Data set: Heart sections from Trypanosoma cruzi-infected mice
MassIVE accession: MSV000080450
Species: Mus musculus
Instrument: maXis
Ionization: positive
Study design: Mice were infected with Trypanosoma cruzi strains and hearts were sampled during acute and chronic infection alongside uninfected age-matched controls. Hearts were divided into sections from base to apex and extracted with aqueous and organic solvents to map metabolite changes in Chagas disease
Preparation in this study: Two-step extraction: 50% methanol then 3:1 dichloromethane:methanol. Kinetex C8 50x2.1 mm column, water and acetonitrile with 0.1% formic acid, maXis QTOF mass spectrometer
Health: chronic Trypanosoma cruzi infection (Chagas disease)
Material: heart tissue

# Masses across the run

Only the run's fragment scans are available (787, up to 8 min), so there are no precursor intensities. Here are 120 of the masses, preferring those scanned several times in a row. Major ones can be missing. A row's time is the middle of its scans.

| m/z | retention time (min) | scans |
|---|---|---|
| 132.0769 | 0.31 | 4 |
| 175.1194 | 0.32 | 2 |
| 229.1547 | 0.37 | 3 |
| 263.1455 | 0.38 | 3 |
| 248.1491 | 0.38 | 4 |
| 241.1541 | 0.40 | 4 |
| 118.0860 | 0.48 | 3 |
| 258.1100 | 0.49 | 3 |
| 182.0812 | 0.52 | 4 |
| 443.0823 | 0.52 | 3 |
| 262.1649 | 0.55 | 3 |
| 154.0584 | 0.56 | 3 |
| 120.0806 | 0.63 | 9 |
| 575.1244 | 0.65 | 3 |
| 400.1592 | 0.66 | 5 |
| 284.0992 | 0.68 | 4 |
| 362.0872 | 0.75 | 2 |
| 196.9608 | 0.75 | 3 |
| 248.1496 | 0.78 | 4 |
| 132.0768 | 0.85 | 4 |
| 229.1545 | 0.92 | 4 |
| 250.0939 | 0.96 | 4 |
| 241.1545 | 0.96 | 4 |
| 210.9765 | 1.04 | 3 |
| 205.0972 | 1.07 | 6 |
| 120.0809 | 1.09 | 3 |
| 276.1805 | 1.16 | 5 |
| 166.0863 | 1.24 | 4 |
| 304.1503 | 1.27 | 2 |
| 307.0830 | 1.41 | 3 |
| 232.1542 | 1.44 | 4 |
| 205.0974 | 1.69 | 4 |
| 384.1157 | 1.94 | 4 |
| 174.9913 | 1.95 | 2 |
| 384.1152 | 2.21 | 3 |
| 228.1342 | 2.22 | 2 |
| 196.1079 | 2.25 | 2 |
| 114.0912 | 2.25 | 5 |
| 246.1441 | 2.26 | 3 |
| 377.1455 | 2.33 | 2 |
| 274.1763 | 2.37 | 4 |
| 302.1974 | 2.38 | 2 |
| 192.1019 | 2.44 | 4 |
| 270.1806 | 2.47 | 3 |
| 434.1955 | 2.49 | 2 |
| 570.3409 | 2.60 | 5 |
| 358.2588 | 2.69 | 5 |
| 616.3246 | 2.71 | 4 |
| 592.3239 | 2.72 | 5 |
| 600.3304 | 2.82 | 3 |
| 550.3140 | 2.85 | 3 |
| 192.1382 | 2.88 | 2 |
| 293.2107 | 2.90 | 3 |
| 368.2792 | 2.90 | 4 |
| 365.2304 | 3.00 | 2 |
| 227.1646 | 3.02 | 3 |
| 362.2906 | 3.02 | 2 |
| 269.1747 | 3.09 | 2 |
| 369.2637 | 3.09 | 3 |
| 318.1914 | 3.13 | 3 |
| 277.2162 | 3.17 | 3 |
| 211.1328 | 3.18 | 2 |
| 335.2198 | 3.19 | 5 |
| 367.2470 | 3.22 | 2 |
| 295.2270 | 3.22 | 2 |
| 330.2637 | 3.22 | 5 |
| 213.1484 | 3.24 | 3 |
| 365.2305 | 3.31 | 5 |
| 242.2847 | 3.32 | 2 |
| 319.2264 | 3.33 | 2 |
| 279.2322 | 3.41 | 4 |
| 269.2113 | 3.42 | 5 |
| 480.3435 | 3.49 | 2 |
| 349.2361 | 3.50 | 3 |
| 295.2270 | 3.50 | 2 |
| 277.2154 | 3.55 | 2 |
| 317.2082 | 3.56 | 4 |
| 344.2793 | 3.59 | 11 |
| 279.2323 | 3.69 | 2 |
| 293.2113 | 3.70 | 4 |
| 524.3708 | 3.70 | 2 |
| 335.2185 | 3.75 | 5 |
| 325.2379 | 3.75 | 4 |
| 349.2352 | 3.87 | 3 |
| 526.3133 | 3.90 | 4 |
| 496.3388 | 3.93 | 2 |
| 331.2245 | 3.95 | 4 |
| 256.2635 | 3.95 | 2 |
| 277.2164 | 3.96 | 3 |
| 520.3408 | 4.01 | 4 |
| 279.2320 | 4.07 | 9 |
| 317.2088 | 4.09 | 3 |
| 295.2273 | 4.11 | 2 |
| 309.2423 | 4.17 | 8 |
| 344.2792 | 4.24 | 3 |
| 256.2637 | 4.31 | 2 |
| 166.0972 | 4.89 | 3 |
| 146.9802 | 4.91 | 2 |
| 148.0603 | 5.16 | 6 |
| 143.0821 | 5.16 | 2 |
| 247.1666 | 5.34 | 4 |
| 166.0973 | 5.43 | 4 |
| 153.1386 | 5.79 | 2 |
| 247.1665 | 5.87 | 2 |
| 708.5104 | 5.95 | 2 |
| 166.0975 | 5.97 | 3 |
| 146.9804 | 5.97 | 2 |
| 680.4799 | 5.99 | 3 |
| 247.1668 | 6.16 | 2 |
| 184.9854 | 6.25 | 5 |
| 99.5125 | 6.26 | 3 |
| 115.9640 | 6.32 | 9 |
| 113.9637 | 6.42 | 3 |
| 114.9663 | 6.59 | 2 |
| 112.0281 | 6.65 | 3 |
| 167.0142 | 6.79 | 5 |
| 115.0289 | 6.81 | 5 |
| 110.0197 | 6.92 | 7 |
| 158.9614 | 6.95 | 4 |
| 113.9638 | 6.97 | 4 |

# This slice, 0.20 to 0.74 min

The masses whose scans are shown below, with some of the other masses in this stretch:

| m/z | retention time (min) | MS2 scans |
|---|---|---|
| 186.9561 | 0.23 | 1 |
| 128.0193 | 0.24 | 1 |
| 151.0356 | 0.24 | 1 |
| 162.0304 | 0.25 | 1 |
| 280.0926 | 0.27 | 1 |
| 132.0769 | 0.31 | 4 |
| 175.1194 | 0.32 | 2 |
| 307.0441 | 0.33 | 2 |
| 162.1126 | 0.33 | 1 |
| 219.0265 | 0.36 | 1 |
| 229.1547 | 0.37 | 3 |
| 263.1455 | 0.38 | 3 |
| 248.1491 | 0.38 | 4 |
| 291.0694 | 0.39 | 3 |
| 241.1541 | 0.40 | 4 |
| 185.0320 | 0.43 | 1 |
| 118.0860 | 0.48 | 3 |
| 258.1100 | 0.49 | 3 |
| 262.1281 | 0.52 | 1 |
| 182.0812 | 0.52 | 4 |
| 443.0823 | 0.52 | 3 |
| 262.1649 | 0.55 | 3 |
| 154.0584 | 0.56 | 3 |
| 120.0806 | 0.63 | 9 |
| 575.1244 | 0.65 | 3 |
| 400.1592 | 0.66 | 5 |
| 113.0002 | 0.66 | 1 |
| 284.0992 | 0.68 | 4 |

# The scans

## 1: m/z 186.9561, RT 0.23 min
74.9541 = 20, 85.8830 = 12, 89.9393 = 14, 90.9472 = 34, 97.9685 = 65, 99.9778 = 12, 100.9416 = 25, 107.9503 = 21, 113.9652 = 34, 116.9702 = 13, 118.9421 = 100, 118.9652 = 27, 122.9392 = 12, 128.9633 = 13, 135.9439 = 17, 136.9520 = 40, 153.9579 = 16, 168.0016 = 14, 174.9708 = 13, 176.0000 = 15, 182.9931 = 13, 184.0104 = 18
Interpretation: Likely inorganic or metal-containing ion. Confidence 0.65.

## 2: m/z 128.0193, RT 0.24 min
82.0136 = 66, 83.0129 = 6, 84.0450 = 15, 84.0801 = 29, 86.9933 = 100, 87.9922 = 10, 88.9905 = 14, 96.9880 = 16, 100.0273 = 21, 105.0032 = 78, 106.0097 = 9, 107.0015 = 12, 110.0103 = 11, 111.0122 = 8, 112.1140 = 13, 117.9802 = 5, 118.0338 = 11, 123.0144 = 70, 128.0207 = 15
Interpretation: Likely magnesium adduct ion: MgC3H6NO3+. Confidence 0.66.

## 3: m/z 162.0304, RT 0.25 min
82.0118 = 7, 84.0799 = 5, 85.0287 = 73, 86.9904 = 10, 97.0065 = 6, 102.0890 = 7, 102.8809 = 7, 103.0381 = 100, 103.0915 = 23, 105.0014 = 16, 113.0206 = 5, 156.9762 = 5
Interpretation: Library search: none. No confident formula. Small ions: 85.0287 C4H5O2+.

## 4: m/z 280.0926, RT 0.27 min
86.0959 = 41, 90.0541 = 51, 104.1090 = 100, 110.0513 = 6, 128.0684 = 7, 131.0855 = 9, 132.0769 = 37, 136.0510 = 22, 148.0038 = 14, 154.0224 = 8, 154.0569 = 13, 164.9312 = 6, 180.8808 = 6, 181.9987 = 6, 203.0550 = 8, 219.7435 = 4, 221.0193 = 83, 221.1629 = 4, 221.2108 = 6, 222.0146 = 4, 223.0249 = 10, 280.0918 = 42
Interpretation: The ion is C8H20NNaO6P+. Confidence 0.94. Class: Glycerophospholipids.
Annotated peaks:
- m/z 86.0959 C5H12N+ loss of C3H8NaO6P
- m/z 90.0541 C3H8NO2+ loss of C5H12NaO4P
- m/z 128.0684 C4H11NNaO2+ loss of C4H9O4P
- m/z 136.0510 C8H8O2+•
- m/z 221.0193 C5H11NaO6P+ loss of C3H9N
- m/z 222.0146 C4H10NNaO6P+ loss of C4H10
- m/z 280.0918 C8H20NNaO6P+ precursor

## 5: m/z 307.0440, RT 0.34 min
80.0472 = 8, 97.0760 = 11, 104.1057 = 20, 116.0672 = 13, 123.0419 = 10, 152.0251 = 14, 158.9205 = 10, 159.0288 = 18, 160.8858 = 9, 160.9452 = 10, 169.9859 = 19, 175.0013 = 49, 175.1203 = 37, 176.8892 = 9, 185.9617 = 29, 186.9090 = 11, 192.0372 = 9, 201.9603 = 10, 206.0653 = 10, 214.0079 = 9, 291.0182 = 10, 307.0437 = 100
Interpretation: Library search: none. No confident formula. Losses from the precursor: C5H8O4 to 175.0013. Small ions: 97.0760 C5H9N2+.

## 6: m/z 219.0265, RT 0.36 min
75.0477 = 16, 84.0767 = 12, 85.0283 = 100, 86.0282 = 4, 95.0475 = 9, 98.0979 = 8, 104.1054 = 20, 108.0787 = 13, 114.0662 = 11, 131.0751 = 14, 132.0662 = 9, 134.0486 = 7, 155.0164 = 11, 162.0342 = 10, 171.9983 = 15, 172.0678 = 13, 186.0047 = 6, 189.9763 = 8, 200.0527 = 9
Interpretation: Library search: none. No confident formula. Small ions: 85.0283 C4H5O2+.

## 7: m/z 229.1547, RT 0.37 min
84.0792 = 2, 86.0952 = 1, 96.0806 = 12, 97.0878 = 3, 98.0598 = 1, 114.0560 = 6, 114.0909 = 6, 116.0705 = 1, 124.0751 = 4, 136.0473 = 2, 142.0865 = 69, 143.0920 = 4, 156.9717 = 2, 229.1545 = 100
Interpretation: Tentatively Tmap, CC(C(=O)N1CCCC1C(=O)[O-])[N+](C)(C)C (C11H21N2O3, [M]+). Confidence 0.67.
Annotated peaks:
- m/z 96.0806 C6H10N+ loss of C5H11NO3
- m/z 114.0909 C6H12NO+ loss of C5H9NO2
- m/z 124.0751 C7H10NO+ loss of C4H11NO2
- m/z 142.0865 C7H12NO2+ loss of C4H9NO
- m/z 229.1545 C11H21N2O3+ precursor
Possible structures (probability):
- Tmap, CC(C(=O)N1CCCC1C(=O)[O-])[N+](C)(C)C as [M]+ (0.67)
- C[N+](C)(C)CCC(=O)N1CCCC1C(=O)O as [M]+ (in silico) (0.03)
- other (0.30)

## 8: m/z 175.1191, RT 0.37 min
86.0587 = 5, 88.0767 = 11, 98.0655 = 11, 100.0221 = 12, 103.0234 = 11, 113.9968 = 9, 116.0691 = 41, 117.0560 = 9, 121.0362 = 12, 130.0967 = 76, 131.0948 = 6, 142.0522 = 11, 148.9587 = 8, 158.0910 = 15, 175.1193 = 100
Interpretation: [M+H]+ of C6H14N4O2; a weak lead is Arginine, NC(N)=NCCCC(N)C(=O)O or something close to it. Confidence 0.57. Class: Carboxylic acids and derivatives.
Annotated peaks:
- m/z 130.0967 C5H12N3O+ loss of CH3NO
- m/z 175.1193 C6H15N4O2+ precursor
Possible structures for C6H14N4O2 [M+H]+ (probability):
- Arginine, NC(N)=NCCCC(N)C(=O)O (0.43)
- other (0.57)

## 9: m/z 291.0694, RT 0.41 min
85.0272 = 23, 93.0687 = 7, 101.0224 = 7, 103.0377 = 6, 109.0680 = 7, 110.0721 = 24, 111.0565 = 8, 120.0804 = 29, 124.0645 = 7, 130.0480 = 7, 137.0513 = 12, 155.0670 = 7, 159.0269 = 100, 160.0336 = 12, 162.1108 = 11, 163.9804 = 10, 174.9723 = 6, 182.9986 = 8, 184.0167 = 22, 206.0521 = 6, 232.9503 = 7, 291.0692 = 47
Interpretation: Tentatively Inosine, O=c1nc[nH]c2c1ncn2C1OC(CO)C(O)C1O (C10H12N4O5, [M+Na]+). Confidence 0.69. Class: Purine nucleosides. This scan alone may not settle the call.
Annotated peaks:
- m/z 101.0224 C4H5O3+ loss of C6H7N4NaO2
- m/z 110.0721 C5H8N3+ loss of C5H4NNaO5
- m/z 120.0804 C8H10N+ loss of C2H2N3NaO5
- m/z 291.0692 C10H12N4NaO5+ precursor
Possible structures for C10H12N4O5 [M+Na]+ (probability):
- Inosine, O=c1nc[nH]c2c1ncn2C1OC(CO)C(O)C1O (0.69)
- Allopurinol riboside, OCC1OC(n2ncc3c(O)ncnc32)C(O)C1O (0.04)
- other (0.27)

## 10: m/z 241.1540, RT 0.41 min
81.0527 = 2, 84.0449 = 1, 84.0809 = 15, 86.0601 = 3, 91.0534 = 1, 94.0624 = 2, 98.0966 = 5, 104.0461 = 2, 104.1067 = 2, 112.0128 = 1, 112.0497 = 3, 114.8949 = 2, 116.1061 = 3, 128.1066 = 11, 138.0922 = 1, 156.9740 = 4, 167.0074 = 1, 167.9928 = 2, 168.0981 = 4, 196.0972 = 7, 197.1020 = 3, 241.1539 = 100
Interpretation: Best ion formula, uncertain: C12H21N2O3+. Confidence 0.57.
Annotated peaks:
- m/z 84.0449 C4H6NO+ loss of C8H15NO2
- m/z 84.0809 C5H10N+ loss of C7H11NO3
- m/z 86.0601 C4H8NO+ loss of C8H13NO2
- m/z 91.0534 C7H7+ loss of C5H14N2O3
- m/z 98.0966 C6H12N+ loss of C6H9NO3
- m/z 104.1067 C5H14NO+ loss of C7H7NO2
- m/z 116.1061 C6H14NO+ loss of C6H7NO2
- m/z 128.1066 C7H14NO+ loss of C5H7NO2
- m/z 138.0922 C8H12NO+ loss of C4H9NO2
- m/z 196.0972 C10H14NO3+ loss of C2H7N
- m/z 241.1539 C12H21N2O3+ precursor

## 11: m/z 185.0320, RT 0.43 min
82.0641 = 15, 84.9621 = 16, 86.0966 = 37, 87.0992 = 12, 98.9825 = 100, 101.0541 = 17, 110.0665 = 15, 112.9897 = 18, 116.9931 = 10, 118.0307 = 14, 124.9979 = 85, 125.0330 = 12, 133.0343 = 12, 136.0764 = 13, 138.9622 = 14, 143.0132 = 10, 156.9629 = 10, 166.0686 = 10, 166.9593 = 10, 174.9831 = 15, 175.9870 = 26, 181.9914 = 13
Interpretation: Best ion formula, uncertain: C5H10KN2O3+. This ion alone may not settle the call. Some main peaks are unassigned, so the spectrum may be mixed.

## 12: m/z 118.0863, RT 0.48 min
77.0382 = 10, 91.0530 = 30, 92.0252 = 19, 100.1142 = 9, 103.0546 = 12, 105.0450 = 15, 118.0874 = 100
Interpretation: The ion is C5H12NO2+. This scan alone may not settle the call.

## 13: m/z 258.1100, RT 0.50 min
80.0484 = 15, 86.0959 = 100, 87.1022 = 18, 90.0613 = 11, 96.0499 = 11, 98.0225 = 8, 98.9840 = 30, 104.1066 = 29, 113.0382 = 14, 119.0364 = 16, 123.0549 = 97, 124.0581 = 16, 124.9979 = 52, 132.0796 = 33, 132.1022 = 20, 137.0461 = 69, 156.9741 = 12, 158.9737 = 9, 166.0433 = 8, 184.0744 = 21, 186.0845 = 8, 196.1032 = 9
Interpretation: The ion is C8H21NO6P+. This scan alone may not settle the call.

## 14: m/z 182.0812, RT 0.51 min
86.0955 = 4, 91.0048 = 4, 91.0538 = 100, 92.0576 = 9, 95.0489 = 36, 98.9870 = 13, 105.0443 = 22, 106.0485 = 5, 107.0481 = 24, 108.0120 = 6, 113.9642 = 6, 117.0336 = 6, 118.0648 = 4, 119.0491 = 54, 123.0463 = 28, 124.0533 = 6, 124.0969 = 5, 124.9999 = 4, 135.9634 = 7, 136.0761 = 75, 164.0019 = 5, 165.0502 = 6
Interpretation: [M+H]+ of C9H11NO3, probably Tyrosine, NC(Cc1ccc(O)cc1)C(=O)O. Confidence 0.83. Class: Carboxylic acids and derivatives. This scan alone may not settle the call.
Annotated peaks:
- m/z 91.0538 C7H7+ benzyl/tropylium
- m/z 95.0489 C6H7O+ (piece *c1ccc(O)cc1)
- m/z 117.0336 C8H5O+
- m/z 118.0648 C8H8N+ loss of CH2O2 + H2O
- m/z 119.0491 C8H7O+ loss of CH5NO2
- m/z 136.0761 C8H10NO+ tyrosine immonium
Possible structures for C9H11NO3 [M+H]+ (probability):
- Tyrosine, NC(Cc1ccc(O)cc1)C(=O)O (0.83)
- other (0.17)

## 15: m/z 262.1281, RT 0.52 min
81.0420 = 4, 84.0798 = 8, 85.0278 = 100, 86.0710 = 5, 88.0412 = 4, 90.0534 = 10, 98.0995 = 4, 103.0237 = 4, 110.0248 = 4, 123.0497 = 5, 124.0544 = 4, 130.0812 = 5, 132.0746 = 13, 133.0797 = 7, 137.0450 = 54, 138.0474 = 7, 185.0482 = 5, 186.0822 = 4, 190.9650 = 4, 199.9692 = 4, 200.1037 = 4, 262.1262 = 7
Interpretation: Best ion formula, uncertain: C11H20NO6+. Confidence 0.68.
Annotated peaks:
- m/z 84.0798 C5H10N+ loss of C6H10O6
- m/z 85.0278 C4H5O2+ loss of C7H15NO4
- m/z 137.0450 C4H9O5+ loss of C7H11NO
- m/z 262.1262 C11H20NO6+ precursor

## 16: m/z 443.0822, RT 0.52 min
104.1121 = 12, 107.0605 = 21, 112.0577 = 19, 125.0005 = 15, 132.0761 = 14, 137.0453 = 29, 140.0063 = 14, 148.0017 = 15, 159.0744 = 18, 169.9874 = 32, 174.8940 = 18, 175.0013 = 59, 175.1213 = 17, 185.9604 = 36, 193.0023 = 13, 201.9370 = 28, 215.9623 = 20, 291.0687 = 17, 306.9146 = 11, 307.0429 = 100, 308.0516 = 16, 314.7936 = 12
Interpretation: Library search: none. No confident formula. Small ions: 107.0605 C6H7N2+.

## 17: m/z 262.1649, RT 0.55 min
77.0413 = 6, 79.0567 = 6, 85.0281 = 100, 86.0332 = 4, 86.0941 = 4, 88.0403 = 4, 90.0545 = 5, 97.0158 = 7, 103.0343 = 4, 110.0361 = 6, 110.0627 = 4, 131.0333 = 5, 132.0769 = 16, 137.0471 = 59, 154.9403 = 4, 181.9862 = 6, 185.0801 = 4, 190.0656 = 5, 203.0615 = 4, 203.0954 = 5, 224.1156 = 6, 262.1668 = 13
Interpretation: Ion C12H24NO5+, likely [M+H]+ of C12H23NO5; structure open. This scan alone may not settle the call. Confidence 0.77.
Annotated peaks:
- m/z 85.0281 C4H5O2+ loss of C8H19NO3
- m/z 90.0545 C3H8NO2+ loss of C9H16O3
- m/z 131.0333 C5H7O4+ loss of C7H17NO
- m/z 137.0471 C7H7NO2+•
- m/z 185.0801 C9H13O4+
- m/z 262.1668 C12H24NO5+ precursor

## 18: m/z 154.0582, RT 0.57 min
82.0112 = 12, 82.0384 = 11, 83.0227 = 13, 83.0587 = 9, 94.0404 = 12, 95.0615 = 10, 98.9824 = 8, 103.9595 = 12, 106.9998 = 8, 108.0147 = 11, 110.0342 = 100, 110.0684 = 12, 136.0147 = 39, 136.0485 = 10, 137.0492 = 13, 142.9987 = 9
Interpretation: Best ion formula, uncertain: C4H9N3NaO2+. This scan alone may not settle the call.

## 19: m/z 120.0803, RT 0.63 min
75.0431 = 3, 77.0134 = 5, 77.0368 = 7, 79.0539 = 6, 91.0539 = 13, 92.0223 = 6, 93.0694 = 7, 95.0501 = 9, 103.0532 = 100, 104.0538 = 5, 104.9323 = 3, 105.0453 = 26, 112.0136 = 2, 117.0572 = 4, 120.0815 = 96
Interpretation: The ion is C8H10N+. This scan alone may not settle the call.

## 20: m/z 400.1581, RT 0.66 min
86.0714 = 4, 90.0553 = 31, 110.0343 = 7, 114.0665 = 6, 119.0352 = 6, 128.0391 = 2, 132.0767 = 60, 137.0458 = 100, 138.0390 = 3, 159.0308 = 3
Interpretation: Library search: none. No confident formula. Small ions: 110.0343 C4H4N3O+, 90.0553 C3H8NO2+.

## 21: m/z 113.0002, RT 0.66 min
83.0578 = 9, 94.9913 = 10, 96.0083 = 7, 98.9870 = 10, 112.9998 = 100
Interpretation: The ion is CH6O4P+. This scan alone may not settle the call.

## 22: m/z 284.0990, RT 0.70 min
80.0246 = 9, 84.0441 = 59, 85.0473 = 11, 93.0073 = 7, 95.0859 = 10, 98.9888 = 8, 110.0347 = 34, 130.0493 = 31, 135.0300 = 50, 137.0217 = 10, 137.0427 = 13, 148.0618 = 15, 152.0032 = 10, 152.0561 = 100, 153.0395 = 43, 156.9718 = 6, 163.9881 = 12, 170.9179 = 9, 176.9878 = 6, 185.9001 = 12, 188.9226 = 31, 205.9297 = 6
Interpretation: [M+H]+ of C10H13N5O5; a weak lead is Guanosine, Nc1nc2c(ncn2C2OC(CO)C(O)C2O)c(=O)[nH]1 or something close to it. Confidence 0.66. Class: Purine nucleosides.
Annotated peaks:
- m/z 80.0246 C3H2N3+
- m/z 84.0441 C4H6NO+
- m/z 93.0073 C4HN2O+ loss of C6H13N3O4
- m/z 95.0859 C7H11+ loss of C3H3N5O5
- m/z 110.0347 C4H4N3O+ loss of C6H10N2O4
- m/z 130.0493 C5H8NO3+ loss of C5H6N4O2
- m/z 135.0300 C5H3N4O+ loss of C5H11NO4
- m/z 148.0618 C6H6N5+ loss of C4H8O5
- m/z 152.0561 C5H6N5O+ loss of C5H8O4

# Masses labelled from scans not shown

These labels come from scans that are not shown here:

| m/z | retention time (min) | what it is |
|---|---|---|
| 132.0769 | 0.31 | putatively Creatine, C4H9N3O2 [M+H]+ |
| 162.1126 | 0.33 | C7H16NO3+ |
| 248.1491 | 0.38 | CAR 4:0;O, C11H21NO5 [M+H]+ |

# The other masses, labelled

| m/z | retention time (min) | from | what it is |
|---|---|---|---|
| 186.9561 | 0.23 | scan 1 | probably an inorganic or metal-containing ion |
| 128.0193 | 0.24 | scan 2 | probably a magnesium adduct ion |
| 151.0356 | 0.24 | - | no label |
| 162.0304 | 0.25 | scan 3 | no label |
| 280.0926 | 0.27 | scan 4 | C8H20NNaO6P+ |
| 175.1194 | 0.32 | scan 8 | tentatively Arginine or an isomer, C6H14N4O2 [M+H]+ |
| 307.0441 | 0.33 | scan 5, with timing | probably [M+K]+ of the molecule that gives 291.0694 (tentatively Inosine) |
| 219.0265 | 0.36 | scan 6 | no label |
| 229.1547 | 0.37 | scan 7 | tentatively Tmap, C11H21N2O3 [M]+ |
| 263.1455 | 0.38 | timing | probably [2M+H]+ of the molecule that gives 132.0769 (putatively Creatine) |
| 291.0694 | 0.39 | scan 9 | tentatively Inosine, C10H12N4O5 [M+Na]+ |
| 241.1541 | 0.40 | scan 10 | tentatively C12H21N2O3+ |
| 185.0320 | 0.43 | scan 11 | tentatively C5H10KN2O3+ (the spectrum may be mixed) |
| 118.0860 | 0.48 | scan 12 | probably C5H12NO2+ |
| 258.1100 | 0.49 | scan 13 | probably C8H21NO6P+ |
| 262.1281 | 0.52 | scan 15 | tentatively C11H20NO6+ |
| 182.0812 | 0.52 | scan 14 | likely Tyrosine, C9H11NO3 [M+H]+ |
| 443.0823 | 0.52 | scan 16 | no label |
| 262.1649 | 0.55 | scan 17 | probably C12H23NO5 [M+H]+ |
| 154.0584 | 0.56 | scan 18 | tentatively C4H9N3NaO2+ |
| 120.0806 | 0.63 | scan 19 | probably C8H10N+ |
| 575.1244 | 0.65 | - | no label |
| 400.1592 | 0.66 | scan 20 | no label |
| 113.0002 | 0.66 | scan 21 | probably CH6O4P+ |
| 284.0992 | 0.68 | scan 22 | tentatively Guanosine or an isomer, C10H13N5O5 [M+H]+ |

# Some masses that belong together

- At 0.31 min, 2 masses probably come from one molecule, putatively Creatine (C4H9N3O2): 132.0769 [M+H]+ and 263.1455 [2M+H]+.
- At 0.39 min, 2 masses probably come from one molecule, tentatively Inosine (C10H12N4O5): 291.0694 [M+Na]+ and 307.0441 [M+K]+.